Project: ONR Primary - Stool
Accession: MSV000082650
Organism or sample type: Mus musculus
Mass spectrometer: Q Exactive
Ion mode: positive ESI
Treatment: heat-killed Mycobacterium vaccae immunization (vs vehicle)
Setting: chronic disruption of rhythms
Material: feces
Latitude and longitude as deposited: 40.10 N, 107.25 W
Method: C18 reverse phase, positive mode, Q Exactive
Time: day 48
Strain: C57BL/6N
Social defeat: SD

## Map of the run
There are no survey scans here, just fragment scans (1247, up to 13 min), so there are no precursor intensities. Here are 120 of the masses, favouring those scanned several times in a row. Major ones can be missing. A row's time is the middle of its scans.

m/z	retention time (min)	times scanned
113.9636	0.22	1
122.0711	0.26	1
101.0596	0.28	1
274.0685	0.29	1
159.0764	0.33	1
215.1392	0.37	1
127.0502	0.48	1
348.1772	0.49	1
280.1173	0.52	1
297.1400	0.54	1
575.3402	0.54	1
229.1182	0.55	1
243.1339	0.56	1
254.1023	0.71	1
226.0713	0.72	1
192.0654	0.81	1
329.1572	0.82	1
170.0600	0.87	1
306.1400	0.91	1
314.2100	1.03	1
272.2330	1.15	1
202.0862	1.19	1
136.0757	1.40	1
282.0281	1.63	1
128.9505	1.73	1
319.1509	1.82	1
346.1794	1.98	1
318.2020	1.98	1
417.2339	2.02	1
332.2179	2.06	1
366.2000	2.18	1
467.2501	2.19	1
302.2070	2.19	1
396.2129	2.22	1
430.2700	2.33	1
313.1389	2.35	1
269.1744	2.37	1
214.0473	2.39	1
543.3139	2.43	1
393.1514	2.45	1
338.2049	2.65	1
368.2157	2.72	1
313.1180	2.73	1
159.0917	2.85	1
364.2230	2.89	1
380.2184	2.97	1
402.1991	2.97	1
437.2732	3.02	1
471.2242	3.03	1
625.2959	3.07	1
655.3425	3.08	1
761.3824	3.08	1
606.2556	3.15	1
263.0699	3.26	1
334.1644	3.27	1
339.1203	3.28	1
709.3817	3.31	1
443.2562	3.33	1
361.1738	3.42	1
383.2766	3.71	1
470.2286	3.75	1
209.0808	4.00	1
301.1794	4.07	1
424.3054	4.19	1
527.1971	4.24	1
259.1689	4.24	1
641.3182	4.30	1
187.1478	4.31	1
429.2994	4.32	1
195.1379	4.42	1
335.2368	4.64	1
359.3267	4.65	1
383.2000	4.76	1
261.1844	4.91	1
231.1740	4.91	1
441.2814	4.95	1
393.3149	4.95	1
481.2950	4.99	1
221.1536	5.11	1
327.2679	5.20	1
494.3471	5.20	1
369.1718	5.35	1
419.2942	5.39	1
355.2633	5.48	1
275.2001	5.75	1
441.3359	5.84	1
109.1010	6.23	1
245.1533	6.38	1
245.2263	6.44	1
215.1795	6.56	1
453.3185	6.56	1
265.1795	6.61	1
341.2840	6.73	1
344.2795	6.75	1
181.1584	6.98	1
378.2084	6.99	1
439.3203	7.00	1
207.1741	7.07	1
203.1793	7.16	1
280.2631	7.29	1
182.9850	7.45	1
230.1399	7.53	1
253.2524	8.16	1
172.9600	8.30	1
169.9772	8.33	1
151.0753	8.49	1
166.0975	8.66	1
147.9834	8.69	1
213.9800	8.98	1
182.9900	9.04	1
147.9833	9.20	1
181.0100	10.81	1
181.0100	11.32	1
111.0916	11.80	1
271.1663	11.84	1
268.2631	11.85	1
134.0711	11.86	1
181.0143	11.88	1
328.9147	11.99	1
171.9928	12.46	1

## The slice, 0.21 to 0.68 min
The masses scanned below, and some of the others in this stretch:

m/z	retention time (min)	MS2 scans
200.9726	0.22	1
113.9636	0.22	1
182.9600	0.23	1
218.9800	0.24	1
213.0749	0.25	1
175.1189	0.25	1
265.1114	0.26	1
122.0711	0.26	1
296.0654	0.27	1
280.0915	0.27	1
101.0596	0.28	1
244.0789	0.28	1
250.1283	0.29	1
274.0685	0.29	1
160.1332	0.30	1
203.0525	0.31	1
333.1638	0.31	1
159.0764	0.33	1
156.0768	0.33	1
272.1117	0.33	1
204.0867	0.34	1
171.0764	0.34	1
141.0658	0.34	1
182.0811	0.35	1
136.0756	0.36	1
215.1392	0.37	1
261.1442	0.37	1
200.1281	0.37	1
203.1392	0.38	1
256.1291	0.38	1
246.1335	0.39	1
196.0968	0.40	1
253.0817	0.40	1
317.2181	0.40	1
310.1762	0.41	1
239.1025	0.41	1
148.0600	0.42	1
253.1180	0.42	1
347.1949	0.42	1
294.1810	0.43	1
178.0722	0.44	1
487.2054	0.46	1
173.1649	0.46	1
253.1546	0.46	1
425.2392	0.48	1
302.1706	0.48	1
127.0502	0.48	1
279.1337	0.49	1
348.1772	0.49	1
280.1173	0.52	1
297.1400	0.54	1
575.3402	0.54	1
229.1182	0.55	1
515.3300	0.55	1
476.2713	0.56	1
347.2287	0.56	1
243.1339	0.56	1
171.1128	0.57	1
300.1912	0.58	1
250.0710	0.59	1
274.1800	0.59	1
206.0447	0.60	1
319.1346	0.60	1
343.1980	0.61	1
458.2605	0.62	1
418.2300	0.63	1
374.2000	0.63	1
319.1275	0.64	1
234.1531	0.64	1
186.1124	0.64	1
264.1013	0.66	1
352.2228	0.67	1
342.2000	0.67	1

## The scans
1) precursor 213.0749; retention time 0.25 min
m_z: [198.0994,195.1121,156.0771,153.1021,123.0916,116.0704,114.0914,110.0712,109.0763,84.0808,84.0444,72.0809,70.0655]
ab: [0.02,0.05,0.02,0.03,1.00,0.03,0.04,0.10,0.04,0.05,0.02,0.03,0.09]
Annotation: The ion is C6H14KN4O2+. Another ion of the same compound would help confirm this.

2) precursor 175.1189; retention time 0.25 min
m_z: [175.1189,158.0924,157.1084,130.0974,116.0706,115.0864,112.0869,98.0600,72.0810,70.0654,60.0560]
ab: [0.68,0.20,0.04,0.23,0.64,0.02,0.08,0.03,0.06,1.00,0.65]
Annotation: Level 2: Arginine | C6H14N4O2 | [M+H]+ | N=C(N)NCCCC(N)C(=O)O. Class: Organic acids and derivatives / Carboxylic acids and derivatives.
Peak assignments:
m/z 70.0654 C4H8N+
m/z 72.0810 C4H10N+
m/z 112.0869 C5H10N3+ (loss of CH5NO2)
m/z 115.0864 C5H11N2O+ (loss of CH4N2O)
m/z 116.0706 C5H10NO2+ (loss of CH5N3)
m/z 130.0974 C5H12N3O+ (loss of CH3NO)
m/z 157.1084 C6H13N4O+ (loss of H2O)
m/z 158.0924 C6H12N3O2+ (loss of NH3)
m/z 175.1189 precursor

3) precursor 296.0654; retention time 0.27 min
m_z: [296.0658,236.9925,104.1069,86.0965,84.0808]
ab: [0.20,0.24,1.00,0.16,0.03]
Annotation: C8H20NO6P, seen as [M+K]+; assigned to Glycero-3-phosphocholine, C[N+](C)(C)CCOP(=O)([O-])OCC(O)CO. Likely class: Glycerophospholipids.
Peak assignments:
m/z 86.0965 C5H12N+
m/z 104.1069 C5H14NO+ choline
m/z 236.9925 C5H11KO6P+ (loss of C3H9N)
m/z 296.0658 precursor
Chance of each structure for C8H20NO6P [M+K]+:
Glycero-3-phosphocholine, C[N+](C)(C)CCOP(=O)([O-])OCC(O)CO 95%
something else 5%

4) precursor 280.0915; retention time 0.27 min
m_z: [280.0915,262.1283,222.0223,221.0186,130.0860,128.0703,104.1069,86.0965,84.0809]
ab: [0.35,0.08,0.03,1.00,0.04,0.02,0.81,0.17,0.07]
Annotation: Elutes with scan 3, and together they fit one molecule, C8H20NO6P, as [M+K]+ there and [M+Na]+ here. [M+Na]+ of C8H20NO6P, probably Glycero-3-phosphocholine, C[N+](C)(C)CCOP(=O)([O-])OCC(O)CO. Likely class: Glycerophospholipids.
Peak assignments:
m/z 84.0809 C5H10N+
m/z 86.0965 C5H12N+
m/z 104.1069 C5H14NO+ choline
m/z 221.0186 C5H11NaO6P+ (loss of C3H9N)
m/z 280.0915 precursor
Chance of each structure for C8H20NO6P [M+Na]+:
Glycero-3-phosphocholine, C[N+](C)(C)CCOP(=O)([O-])OCC(O)CO 83%
something else 17%

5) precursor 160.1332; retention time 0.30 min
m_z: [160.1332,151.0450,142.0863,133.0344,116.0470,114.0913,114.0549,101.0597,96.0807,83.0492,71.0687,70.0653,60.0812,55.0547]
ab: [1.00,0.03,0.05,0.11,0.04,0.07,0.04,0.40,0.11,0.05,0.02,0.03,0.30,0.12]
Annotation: The ion is C8H18NO2+.
Peak assignments:
m/z 55.0547 C4H7+
m/z 60.0812 C3H10N+
m/z 70.0653 C4H8N+ (loss of C4H10O2)
m/z 83.0492 C5H7O+
m/z 96.0807 C6H10N+
m/z 101.0597 C5H9O2+ (loss of C3H9N)
m/z 114.0913 C6H12NO+ (loss of C2H6O)
m/z 160.1332 precursor

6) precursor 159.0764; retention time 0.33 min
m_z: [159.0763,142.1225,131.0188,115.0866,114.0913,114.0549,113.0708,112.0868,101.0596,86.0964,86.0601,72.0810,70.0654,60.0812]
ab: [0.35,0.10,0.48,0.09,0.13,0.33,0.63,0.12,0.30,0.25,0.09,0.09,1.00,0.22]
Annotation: Ion C6H11N2O3+, likely [M+H]+ of C6H10N2O3; structure open.
Peak assignments:
m/z 60.0812 C3H10N+ (loss of C3HNO3)
m/z 70.0654 C4H8N+ (loss of C2H3NO3)
m/z 72.0810 C4H10N+ (loss of C2HNO3)
m/z 86.0601 C4H8NO+ (loss of C2H3NO2)
m/z 101.0596 C5H9O2+ (loss of CH2N2O)
m/z 113.0708 C5H9N2O+ (loss of CH2O2)
m/z 114.0549 C5H8NO2+ (loss of CH3NO)
m/z 115.0866 C5H11N2O+ (loss of CO2)
m/z 159.0763 precursor

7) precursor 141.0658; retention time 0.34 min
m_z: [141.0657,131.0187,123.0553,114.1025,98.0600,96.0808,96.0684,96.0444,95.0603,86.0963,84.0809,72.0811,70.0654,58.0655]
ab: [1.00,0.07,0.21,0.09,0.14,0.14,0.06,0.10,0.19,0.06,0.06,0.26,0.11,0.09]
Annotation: Elutes with scan 6, and the two masses fit one molecule, C6H10N2O3, as [M+H]+ there and [M+H-H2O]+ here. The ion is then C6H9N2O2+.
Peak assignments:
m/z 58.0655 C3H8N+ (loss of C3HNO2)
m/z 70.0654 C4H8N+ (loss of C2HNO2)
m/z 95.0603 C5H7N2+ (loss of CH2O2)
m/z 96.0444 C5H6NO+ (loss of CH3NO)
m/z 98.0600 C5H8NO+ (loss of HNCO)
m/z 123.0553 C6H7N2O+ (loss of H2O)
m/z 141.0657 precursor

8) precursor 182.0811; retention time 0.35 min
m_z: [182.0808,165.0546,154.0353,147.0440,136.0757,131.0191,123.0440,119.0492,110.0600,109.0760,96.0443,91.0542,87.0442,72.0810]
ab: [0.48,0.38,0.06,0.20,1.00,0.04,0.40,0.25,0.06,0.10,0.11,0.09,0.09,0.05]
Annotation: Putatively Tyrosine (C9H11NO3, [M+H]+): NC(Cc1ccc(O)cc1)C(=O)O. (Carboxylic acids and derivatives).
Peak assignments:
m/z 91.0542 C7H7+ (loss of C2H5NO3)
m/z 119.0492 C8H7O+ (loss of CH5NO2)
m/z 123.0440 C7H7O2+ (loss of C2H5NO)
m/z 136.0757 C8H10NO+ (loss of CH2O2)
m/z 147.0440 C9H7O2+ (loss of H2O + NH3)
m/z 165.0546 C9H9O3+ (loss of NH3)
m/z 182.0808 precursor

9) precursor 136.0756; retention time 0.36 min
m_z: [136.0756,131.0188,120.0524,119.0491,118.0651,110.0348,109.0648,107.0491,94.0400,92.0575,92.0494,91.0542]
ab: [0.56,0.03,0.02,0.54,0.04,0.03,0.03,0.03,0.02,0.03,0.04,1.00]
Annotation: The ion is C8H10NO+. Possibly formed in the source.
Peak assignments:
m/z 91.0542 C7H7+ (loss of CH3NO)
m/z 118.0651 C8H8N+ (loss of H2O)
m/z 119.0491 C8H7O+ (loss of NH3)
m/z 136.0756 precursor

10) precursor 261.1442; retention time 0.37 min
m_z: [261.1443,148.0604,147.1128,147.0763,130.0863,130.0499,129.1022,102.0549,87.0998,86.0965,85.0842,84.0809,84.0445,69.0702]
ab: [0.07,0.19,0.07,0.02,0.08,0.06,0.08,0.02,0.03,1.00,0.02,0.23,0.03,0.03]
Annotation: Putatively Leu-Glu (C11H20N2O5, [M+H]+): CC(C)CC(N)C(=O)NC(CCC(=O)O)C(=O)O A positional isomer or stereoisomer could give the same spectrum. Belongs to Organic acids and derivatives / Carboxylic acids and derivatives.
Peak assignments:
m/z 69.0702 C5H9+
m/z 84.0445 C4H6NO+
m/z 84.0809 C5H10N+
m/z 86.0965 C5H12N+
m/z 102.0549 C4H8NO2+
m/z 129.1022 C6H13N2O+
m/z 130.0499 C5H8NO3+
m/z 130.0863 C6H12NO2+
m/z 147.0763 C5H11N2O3+
m/z 147.1128 C6H15N2O2+
m/z 148.0604 C5H10NO4+
m/z 261.1443 precursor

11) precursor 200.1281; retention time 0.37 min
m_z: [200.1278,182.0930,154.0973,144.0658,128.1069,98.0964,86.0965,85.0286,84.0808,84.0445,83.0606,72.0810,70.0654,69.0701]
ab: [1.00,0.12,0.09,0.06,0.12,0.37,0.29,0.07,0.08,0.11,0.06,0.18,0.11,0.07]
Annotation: The ion is C10H18NO3+.
Peak assignments:
m/z 69.0701 C5H9+
m/z 70.0654 C4H8N+
m/z 72.0810 C4H10N+
m/z 84.0445 C4H6NO+
m/z 84.0808 C5H10N+
m/z 85.0286 C4H5O2+
m/z 86.0965 C5H12N+
m/z 98.0964 C6H12N+
m/z 128.1069 C7H14NO+ (loss of C3H4O2)
m/z 144.0658 C6H10NO3+ (loss of C4H8)
m/z 182.0930 C10H14O3+•
m/z 200.1278 precursor

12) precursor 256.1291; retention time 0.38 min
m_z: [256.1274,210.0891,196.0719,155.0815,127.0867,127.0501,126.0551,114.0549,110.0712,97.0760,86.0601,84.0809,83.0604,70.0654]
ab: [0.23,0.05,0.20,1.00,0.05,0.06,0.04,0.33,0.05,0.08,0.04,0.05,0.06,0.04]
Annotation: The ion is C11H18N3O4+. Likely class: Carboxylic acids and derivatives. A better scan would help confirm this.
Peak assignments:
m/z 70.0654 C4H8N+
m/z 83.0604 C4H7N2+
m/z 84.0809 C5H10N+
m/z 97.0760 C5H9N2+
m/z 110.0712 C5H8N3+
m/z 114.0549 C5H8NO2+
m/z 127.0501 C5H7N2O2+
m/z 127.0867 C6H11N2O+
m/z 155.0815 C7H11N2O2+
m/z 196.0719 C8H10N3O3+ (loss of C3H8O)
m/z 256.1274 precursor

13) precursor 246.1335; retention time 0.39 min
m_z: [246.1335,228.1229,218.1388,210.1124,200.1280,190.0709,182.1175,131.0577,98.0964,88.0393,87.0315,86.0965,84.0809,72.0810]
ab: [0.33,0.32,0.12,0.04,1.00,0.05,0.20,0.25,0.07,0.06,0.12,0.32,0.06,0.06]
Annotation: The ion is C11H20NO5+. Likely class: Carboxylic acids and derivatives.
Peak assignments:
m/z 72.0810 C4H10N+
m/z 84.0809 C5H10N+
m/z 86.0965 C5H12N+
m/z 88.0393 C3H6NO2+
m/z 98.0964 C6H12N+
m/z 182.1175 C10H16NO2+ (loss of CH2O2 + H2O)
m/z 190.0709 C7H12NO5+ (loss of C4H8)
m/z 200.1280 C10H18NO3+ (loss of CH2O2)
m/z 210.1124 C11H16NO3+ (loss of 2 H2O)
m/z 218.1388 C10H20NO4+ (loss of CO)
m/z 228.1229 C11H18NO4+ (loss of H2O)
m/z 246.1335 precursor

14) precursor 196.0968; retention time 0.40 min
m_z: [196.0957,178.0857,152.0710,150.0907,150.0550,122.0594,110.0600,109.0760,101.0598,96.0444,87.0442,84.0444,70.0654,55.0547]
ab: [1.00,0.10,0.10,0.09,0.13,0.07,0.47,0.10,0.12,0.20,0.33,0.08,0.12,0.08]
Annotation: The ion is C10H14NO3+.
Peak assignments:
m/z 55.0547 C4H7+
m/z 70.0654 C4H8N+
m/z 84.0444 C4H6NO+
m/z 87.0442 C4H7O2+
m/z 96.0444 C5H6NO+
m/z 101.0598 C5H9O2+ (loss of C5H5NO)
m/z 110.0600 C6H8NO+ (loss of C4H6O2)
m/z 122.0594 C7H8NO+ (loss of C3H6O2)
m/z 150.0550 C8H8NO2+ (loss of C2H6O)
m/z 150.0907 C9H12NO+ (loss of CH2O2)
m/z 152.0710 C8H10NO2+ (loss of C2H4O)
m/z 178.0857 C10H12NO2+ (loss of H2O)
m/z 196.0957 precursor

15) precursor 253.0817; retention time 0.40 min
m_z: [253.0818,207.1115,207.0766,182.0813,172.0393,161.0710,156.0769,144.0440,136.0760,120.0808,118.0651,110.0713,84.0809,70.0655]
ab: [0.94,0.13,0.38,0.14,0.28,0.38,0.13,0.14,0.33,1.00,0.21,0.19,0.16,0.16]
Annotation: Ion C11H13N2O5+, likely [M+H]+ of C11H12N2O5; structure open. Likely class: Carboxylic acids and derivatives.
Peak assignments:
m/z 70.0655 C4H8N+
m/z 84.0809 C5H10N+
m/z 118.0651 C8H8N+
m/z 120.0808 C8H10N+
m/z 136.0760 C8H10NO+
m/z 144.0440 C9H6NO+
m/z 161.0710 C9H9N2O+ (loss of C2H4O4)
m/z 172.0393 C10H6NO2+
m/z 182.0813 C9H12NO3+ (loss of C2HNO2)
m/z 207.0766 C10H11N2O3+ (loss of CH2O2)
m/z 253.0818 precursor
Chance of each structure for C11H12N2O5 [M+H]+:
NC(=O)C(=O)NC(Cc1ccc(O)cc1)C(=O)O (in silico) 11%
something else 89%

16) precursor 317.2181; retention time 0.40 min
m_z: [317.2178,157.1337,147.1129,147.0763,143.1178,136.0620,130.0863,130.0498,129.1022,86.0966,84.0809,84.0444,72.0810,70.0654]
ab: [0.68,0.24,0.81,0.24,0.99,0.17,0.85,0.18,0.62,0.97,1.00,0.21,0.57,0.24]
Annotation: Ion C14H29N4O4+, likely [M+H]+ of C14H28N4O4; structure open. Likely class: Polypeptides.
Peak assignments:
m/z 70.0654 C4H8N+
m/z 72.0810 C4H10N+
m/z 84.0444 C4H6NO+
m/z 84.0809 C5H10N+
m/z 86.0966 C5H12N+
m/z 129.1022 C6H13N2O+
m/z 130.0498 C5H8NO3+
m/z 130.0863 C6H12NO2+
m/z 143.1178 C7H15N2O+
m/z 147.0763 C5H11N2O3+
m/z 147.1129 C6H15N2O2+
m/z 157.1337 C8H17N2O+
m/z 317.2178 precursor
Chance of each structure for C14H28N4O4 [M+H]+:
leucylglycyllysine, CC(C)CC(N)C(=O)NCC(=O)NC(CCCCN)C(=O)O 9%
isoleucylglycyllysine, CCC(C)C(N)C(=O)NCC(=O)NC(CCCCN)C(=O)O 7%
glycylisoleucyllysine, CCC(C)C(NC(=O)CN)C(=O)NC(CCCCN)C(=O)O 4%
something else 80%

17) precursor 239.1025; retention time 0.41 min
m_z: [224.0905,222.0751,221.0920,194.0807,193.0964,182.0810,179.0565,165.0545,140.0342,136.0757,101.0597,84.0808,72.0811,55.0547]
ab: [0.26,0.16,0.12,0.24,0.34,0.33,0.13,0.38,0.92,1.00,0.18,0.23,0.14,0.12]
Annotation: Tentatively Gly-Tyr, NCC(=O)NC(Cc1ccc(O)cc1)C(=O)O or a related isomer (C11H14N2O4, [M+H]+). Likely class: Carboxylic acids and derivatives.
Peak assignments:
m/z 55.0547 C4H7+
m/z 72.0811 C4H10N+
m/z 84.0808 C5H10N+
m/z 101.0597 C5H9O2+
m/z 136.0757 C8H10NO+
m/z 140.0342 C6H6NO3+ (loss of C5H9NO)
m/z 165.0545 C9H9O3+ (loss of C2H6N2O)
m/z 182.0810 C9H12NO3+ (loss of C2H3NO)
m/z 193.0964 C10H13N2O2+ (loss of CH2O2)
m/z 194.0807 C10H12NO3+ (loss of CH3NO)
m/z 221.0920 C11H13N2O3+ (loss of H2O)

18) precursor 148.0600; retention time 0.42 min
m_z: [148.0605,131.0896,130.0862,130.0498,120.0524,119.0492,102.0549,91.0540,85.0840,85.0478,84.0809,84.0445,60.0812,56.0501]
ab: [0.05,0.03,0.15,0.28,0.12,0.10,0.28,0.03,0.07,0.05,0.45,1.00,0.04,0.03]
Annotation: C5H9NO4, [M+H]+: glutamic acid or an isomer (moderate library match). NC(CCC(=O)O)C(=O)O. Belongs to Carboxylic acids and derivatives.
Peak assignments:
m/z 56.0501 C3H6N+ (loss of C2H4O4)
m/z 84.0445 C4H6NO+ (loss of CH2O2 + H2O)
m/z 102.0549 C4H8NO2+ (loss of CH2O2)
m/z 130.0498 C5H8NO3+ (loss of H2O)
m/z 148.0605 precursor

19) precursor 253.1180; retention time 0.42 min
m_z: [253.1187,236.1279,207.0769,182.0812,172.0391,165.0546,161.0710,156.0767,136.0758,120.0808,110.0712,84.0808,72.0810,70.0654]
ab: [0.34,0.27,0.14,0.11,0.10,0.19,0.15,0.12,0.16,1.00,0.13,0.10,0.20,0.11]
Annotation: Ion formula probably C12H17N2O4+.
Peak assignments:
m/z 70.0654 C4H8N+
m/z 72.0810 C4H10N+
m/z 84.0808 C5H10N+
m/z 120.0808 C8H10N+
m/z 136.0758 C8H10NO+
m/z 161.0710 C9H9N2O+ (loss of C3H8O3)
m/z 165.0546 C9H9O3+ (loss of C3H8N2O)
m/z 172.0391 C10H6NO2+
m/z 182.0812 C9H12NO3+ (loss of C3H5NO)
m/z 207.0769 C10H11N2O3+ (loss of C2H6O)
m/z 253.1187 precursor
Chance of each structure for C12H16N2O4 [M+H]+:
CC(N)C(=O)NC(Cc1ccc(O)cc1)C(=O)O 8%
H-Beta-Ala-Tyr-OH, NCCC(=O)NC(Cc1ccc(O)cc1)C(=O)O 4%
something else 88%

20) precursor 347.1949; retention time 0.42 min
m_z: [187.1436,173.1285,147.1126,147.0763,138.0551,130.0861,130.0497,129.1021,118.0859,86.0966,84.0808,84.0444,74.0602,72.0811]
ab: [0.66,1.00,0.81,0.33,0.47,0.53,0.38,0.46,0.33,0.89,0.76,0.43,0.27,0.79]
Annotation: Fragments with one fitting formula: 173.1285 C8H17N2O2+, 147.1126 C6H15N2O2+, 147.0763 C5H11N2O3+, 138.0551 C7H8NO2+, 130.0861 C6H12NO2+, 130.0497 C5H8NO3+, 129.1021 C6H13N2O+, 118.0859 C5H12NO2+, 86.0966 C5H12N+, 84.0808 C5H10N+, 84.0444 C4H6NO+, 74.0602 C3H8NO+, 72.0811 C4H10N+. Often a marker: 86.0966 (leucine or isoleucine immonium), 84.0808 (lysine or pipecolate immonium), 84.0444 (glutamate or glutamine fragment); isomers are possible.

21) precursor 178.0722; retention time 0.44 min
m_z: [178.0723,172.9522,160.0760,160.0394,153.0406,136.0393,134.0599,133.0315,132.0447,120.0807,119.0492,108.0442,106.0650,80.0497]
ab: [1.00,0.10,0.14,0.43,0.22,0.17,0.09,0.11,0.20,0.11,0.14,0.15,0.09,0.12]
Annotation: The ion is C7H8N5O+. Possibly formed in the source.

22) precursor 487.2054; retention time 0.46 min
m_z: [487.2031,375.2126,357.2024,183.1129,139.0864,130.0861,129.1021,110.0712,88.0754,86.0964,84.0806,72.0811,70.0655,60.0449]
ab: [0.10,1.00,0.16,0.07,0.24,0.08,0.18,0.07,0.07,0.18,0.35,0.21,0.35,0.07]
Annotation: Fragments with one fitting formula: 139.0864 C7H11N2O+, 130.0861 C6H12NO2+, 129.1021 C6H13N2O+, 110.0712 C5H8N3+, 88.0754 C4H10NO+, 86.0964 C5H12N+, 84.0806 C5H10N+, 72.0811 C4H10N+, 70.0655 C4H8N+, 60.0449 C2H6NO+. Often a marker: 86.0964 (leucine or isoleucine immonium), 84.0806 (lysine or pipecolate immonium), 70.0655 (proline immonium); isomers are possible.

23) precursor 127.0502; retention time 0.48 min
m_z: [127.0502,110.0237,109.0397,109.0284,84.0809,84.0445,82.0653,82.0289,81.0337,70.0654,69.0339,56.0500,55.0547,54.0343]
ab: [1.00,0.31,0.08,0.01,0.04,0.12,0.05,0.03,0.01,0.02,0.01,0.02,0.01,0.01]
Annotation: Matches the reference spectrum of Thymine. Formula C5H6N2O2, ion [M+H]+, structure Cc1c[nH]c(=O)[nH]c1=O. (Diazines).
Peak assignments:
m/z 54.0343 C3H4N+ (loss of C2H3NO2)
m/z 56.0500 C3H6N+ (loss of C2HNO2)
m/z 82.0289 C4H4NO+ (loss of CH3NO)
m/z 84.0445 C4H6NO+ (loss of HNCO)
m/z 109.0397 C5H5N2O+ (loss of H2O)
m/z 110.0237 C5H4NO2+ (loss of NH3)
m/z 127.0502 precursor

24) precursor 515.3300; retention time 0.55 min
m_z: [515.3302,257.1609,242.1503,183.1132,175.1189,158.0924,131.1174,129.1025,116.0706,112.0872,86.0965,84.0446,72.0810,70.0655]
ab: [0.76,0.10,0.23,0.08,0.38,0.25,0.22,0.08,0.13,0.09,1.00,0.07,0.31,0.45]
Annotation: Ion formula probably C22H43N8O6+.
Peak assignments:
m/z 70.0655 C4H8N+
m/z 72.0810 C4H10N+
m/z 84.0446 C4H6NO+
m/z 86.0965 C5H12N+
m/z 112.0872 C5H10N3+
m/z 116.0706 C5H10NO2+
m/z 129.1025 C6H13N2O+
m/z 131.1174 C6H15N2O+
m/z 158.0924 C6H12N3O2+
m/z 175.1189 C6H15N4O2+
m/z 183.1132 C9H15N2O2+
m/z 242.1503 C11H20N3O3+
m/z 257.1609 C11H21N4O3+
m/z 515.3302 precursor

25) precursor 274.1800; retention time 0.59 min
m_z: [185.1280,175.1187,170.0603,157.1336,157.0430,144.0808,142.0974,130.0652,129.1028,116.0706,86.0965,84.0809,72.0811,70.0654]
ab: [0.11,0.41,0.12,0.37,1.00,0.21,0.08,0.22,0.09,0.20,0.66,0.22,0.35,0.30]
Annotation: Fragments with one fitting formula: 144.0808 C10H10N+, 130.0652 C9H8N+, 116.0706 C5H10NO2+, 86.0965 C5H12N+, 84.0809 C5H10N+, 72.0811 C4H10N+, 70.0654 C4H8N+. Often a marker: 130.0652 (indole methylene), 86.0965 (leucine or isoleucine immonium), 84.0809 (lysine or pipecolate immonium); isomers are possible.

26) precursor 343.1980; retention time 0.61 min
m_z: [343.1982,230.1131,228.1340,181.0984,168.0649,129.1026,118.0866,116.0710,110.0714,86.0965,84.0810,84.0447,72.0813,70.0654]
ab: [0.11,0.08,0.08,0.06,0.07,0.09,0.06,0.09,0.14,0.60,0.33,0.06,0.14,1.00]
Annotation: Ion C15H27N4O5+, likely [M+H]+ of C15H26N4O5; structure open.
Peak assignments:
m/z 70.0654 C4H8N+
m/z 72.0813 C4H10N+
m/z 84.0447 C4H6NO+
m/z 84.0810 C5H10N+
m/z 86.0965 C5H12N+
m/z 110.0714 C5H8N3+
m/z 116.0710 C5H10NO2+
m/z 118.0866 C5H12NO2+
m/z 129.1026 C6H13N2O+
m/z 168.0649 C8H10NO3+
m/z 228.1340 C10H18N3O3+
m/z 230.1131 C9H16N3O4+
m/z 343.1982 precursor
Chance of each structure for C15H26N4O5 [M+H]+:
Leu-Asn-Pro, CC(C)CC(N)C(=O)NC(CC(N)=O)C(=O)N1CCCC1C(=O)O 5%
Gln-Val-Pro, CC(C)C(NC(=O)C(N)CCC(N)=O)C(=O)N1CCCC1C(=O)O 4%
Asn-Ile-Pro, CCC(C)C(NC(=O)C(N)CC(N)=O)C(=O)N1CCCC1C(=O)O 4%
something else 87%

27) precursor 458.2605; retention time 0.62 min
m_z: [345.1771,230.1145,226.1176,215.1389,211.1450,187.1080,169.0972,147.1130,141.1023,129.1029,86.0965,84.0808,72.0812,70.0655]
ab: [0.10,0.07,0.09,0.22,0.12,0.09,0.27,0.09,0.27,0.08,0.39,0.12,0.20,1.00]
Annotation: Ion C20H36N5O7+, likely [M+H]+ of C20H35N5O7; structure open. Likely class: Polypeptides.
Peak assignments:
m/z 70.0655 C4H8N+
m/z 72.0812 C4H10N+
m/z 84.0808 C5H10N+
m/z 86.0965 C5H12N+
m/z 129.1029 C6H13N2O+
m/z 141.1023 C7H13N2O+
m/z 147.1130 C6H15N2O2+
m/z 169.0972 C8H13N2O2+
m/z 187.1080 C8H15N2O3+
m/z 211.1450 C11H19N2O2+
m/z 215.1389 C10H19N2O3+
m/z 230.1145 C9H16N3O4+
m/z 345.1771 C14H25N4O6+

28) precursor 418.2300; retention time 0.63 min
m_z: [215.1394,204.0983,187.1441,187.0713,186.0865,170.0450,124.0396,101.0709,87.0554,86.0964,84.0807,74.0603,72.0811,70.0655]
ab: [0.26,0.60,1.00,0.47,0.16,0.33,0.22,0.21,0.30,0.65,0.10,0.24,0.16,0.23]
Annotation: Ion C17H32N5O7+, likely [M+H]+ of C17H31N5O7; structure open. Likely class: Polypeptides.
Peak assignments:
m/z 70.0655 C4H8N+
m/z 72.0811 C4H10N+
m/z 74.0603 C3H8NO+
m/z 84.0807 C5H10N+
m/z 86.0964 C5H12N+
m/z 87.0554 C3H7N2O+
m/z 101.0709 C4H9N2O+
m/z 124.0396 C6H6NO2+
m/z 170.0450 C7H8NO4+
m/z 186.0865 C7H12N3O3+
m/z 187.0713 C7H11N2O4+
m/z 187.1441 C9H19N2O2+
m/z 204.0983 C7H14N3O4+
m/z 215.1394 C10H19N2O3+
Chance of each structure for C17H31N5O7 [M+H]+:
CC(C)CC(NC(=O)C(N)C(C)O)C(=O)NC(CC(N)=O)C(=O)NC(C)C(=O)O (in silico) 10%
CCC(C)C(NC(=O)C(N)C(C)O)C(=O)NC(CC(N)=O)C(=O)NC(C)C(=O)O (in silico) 4%
something else 86%

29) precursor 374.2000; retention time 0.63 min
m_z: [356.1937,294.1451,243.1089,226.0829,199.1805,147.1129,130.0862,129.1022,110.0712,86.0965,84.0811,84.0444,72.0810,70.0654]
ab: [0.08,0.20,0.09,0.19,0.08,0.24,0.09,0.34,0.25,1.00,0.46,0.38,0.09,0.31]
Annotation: Fragments with one fitting formula: 147.1129 C6H15N2O2+, 130.0862 C6H12NO2+, 129.1022 C6H13N2O+, 110.0712 C5H8N3+, 86.0965 C5H12N+, 84.0811 C5H10N+, 84.0444 C4H6NO+, 72.0810 C4H10N+, 70.0654 C4H8N+. Often a marker: 110.0712 (histidine immonium), 86.0965 (leucine or isoleucine immonium), 84.0811 (lysine or pipecolate immonium); isomers are possible.

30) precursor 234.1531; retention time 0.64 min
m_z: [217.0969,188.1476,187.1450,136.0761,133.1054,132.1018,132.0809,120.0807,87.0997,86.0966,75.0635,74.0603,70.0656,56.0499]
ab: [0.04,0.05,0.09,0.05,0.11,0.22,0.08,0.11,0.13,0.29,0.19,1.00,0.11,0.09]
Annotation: Tentatively Ile-Thr, CCC(C)C(N)C(=O)NC(C(=O)O)C(C)O or a related isomer (C10H20N2O4, [M+H]+). Likely class: Carboxylic acids and derivatives. What was isolated is the M+1 isotope of that ion.

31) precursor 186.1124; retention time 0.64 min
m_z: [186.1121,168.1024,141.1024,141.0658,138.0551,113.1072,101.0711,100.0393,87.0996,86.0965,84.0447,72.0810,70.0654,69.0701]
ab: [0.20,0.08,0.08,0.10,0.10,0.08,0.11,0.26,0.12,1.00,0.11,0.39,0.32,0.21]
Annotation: The ion is C9H16NO3+.
Peak assignments:
m/z 69.0701 C5H9+
m/z 70.0654 C4H8N+
m/z 72.0810 C4H10N+
m/z 84.0447 C4H6NO+
m/z 86.0965 C5H12N+
m/z 100.0393 C4H6NO2+ (loss of C5H10O)
m/z 138.0551 C7H8NO2+
m/z 168.1024 C9H14NO2+ (loss of H2O)
m/z 186.1121 precursor

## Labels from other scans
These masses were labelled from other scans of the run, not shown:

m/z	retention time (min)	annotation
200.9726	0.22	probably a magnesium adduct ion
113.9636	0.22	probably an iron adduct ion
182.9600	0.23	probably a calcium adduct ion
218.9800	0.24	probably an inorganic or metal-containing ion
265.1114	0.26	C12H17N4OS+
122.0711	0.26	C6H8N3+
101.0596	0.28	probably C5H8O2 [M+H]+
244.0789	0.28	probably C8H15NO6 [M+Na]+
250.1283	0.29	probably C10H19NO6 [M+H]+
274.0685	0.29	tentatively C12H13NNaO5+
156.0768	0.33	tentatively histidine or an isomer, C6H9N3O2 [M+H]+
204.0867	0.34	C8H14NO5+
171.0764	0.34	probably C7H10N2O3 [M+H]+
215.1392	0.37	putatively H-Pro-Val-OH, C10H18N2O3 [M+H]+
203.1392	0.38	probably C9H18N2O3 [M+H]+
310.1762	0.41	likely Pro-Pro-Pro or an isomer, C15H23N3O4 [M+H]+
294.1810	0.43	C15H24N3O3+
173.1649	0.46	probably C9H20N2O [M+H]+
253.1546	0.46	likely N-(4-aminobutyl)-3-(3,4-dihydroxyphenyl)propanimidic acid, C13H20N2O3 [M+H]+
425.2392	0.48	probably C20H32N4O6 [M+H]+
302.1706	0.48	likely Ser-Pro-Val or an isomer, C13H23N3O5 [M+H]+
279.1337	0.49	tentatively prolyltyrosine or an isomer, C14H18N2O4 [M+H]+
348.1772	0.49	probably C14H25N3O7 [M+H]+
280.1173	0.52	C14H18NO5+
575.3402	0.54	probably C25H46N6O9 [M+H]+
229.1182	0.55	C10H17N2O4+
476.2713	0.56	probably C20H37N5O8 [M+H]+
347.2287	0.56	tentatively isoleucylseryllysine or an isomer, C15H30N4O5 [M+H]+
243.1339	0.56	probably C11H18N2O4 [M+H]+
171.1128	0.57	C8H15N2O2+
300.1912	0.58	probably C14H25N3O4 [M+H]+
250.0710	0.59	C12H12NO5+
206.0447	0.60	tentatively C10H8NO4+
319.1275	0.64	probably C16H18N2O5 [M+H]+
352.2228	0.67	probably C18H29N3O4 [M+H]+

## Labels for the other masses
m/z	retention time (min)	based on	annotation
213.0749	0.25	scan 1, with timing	probably [M+K]+ of the molecule that gives 175.1189 (putatively Arginine)
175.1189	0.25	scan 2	putatively Arginine, C6H14N4O2 [M+H]+
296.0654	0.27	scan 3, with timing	probably [M+K]+ of the molecule that gives 280.0915 (likely Glycero-3-phosphocholine)
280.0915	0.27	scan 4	likely Glycero-3-phosphocholine, C8H20NO6P [M+Na]+
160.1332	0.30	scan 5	C8H18NO2+
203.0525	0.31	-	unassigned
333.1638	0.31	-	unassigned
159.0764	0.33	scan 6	probably C6H10N2O3 [M+H]+
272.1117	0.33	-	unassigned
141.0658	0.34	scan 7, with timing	probably [M+H-H2O]+ of the molecule that gives 159.0764 (C6H10N2O3)
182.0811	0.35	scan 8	putatively Tyrosine, C9H11NO3 [M+H]+
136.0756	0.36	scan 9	C8H10NO+
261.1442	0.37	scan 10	putatively Leu-Glu or an isomer, C11H20N2O5 [M+H]+
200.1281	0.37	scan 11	C10H18NO3+
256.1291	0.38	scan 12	probably C11H18N3O4+
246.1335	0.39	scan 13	C11H20NO5+
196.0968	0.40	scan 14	C10H14NO3+
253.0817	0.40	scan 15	probably C11H12N2O5 [M+H]+
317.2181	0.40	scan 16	probably C14H28N4O4 [M+H]+
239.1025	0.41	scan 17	tentatively Gly-Tyr or an isomer, C11H14N2O4 [M+H]+
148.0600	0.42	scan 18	tentatively glutamic acid or an isomer, C5H9NO4 [M+H]+
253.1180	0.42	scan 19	tentatively C12H17N2O4+
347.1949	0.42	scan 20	unassigned
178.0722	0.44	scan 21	probably C7H8N5O+
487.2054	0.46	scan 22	unassigned
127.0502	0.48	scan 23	putatively Thymine, C5H6N2O2 [M+H]+
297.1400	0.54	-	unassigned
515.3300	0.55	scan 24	tentatively C22H43N8O6+
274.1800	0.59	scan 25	unassigned
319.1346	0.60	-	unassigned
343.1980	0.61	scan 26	probably C15H26N4O5 [M+H]+
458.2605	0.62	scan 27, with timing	probably [M+H-H2O]+ of the molecule that gives 476.2713 (C20H37N5O8)
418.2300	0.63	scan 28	probably C17H31N5O7 [M+H]+
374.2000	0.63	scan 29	unassigned
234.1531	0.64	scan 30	perhaps an isotope peak of C10H21N2O4+
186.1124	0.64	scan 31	C9H16NO3+
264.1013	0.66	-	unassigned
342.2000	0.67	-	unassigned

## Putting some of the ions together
- At 0.25 min, 2 masses probably come from one molecule, putatively Arginine (C6H14N4O2): 175.1189 [M+H]+ and 213.0749 [M+K]+.
- At 0.27 min, 2 masses probably come from one molecule, likely Glycero-3-phosphocholine (C8H20NO6P): 280.0915 [M+Na]+ and 296.0654 [M+K]+.
- At 0.33 min, 2 masses probably come from one molecule, C6H10N2O3: 159.0764 [M+H]+ and 141.0658 [M+H-H2O]+.
- At 0.56 min, 2 masses probably come from one molecule, C20H37N5O8: 476.2713 [M+H]+ and 458.2605 [M+H-H2O]+.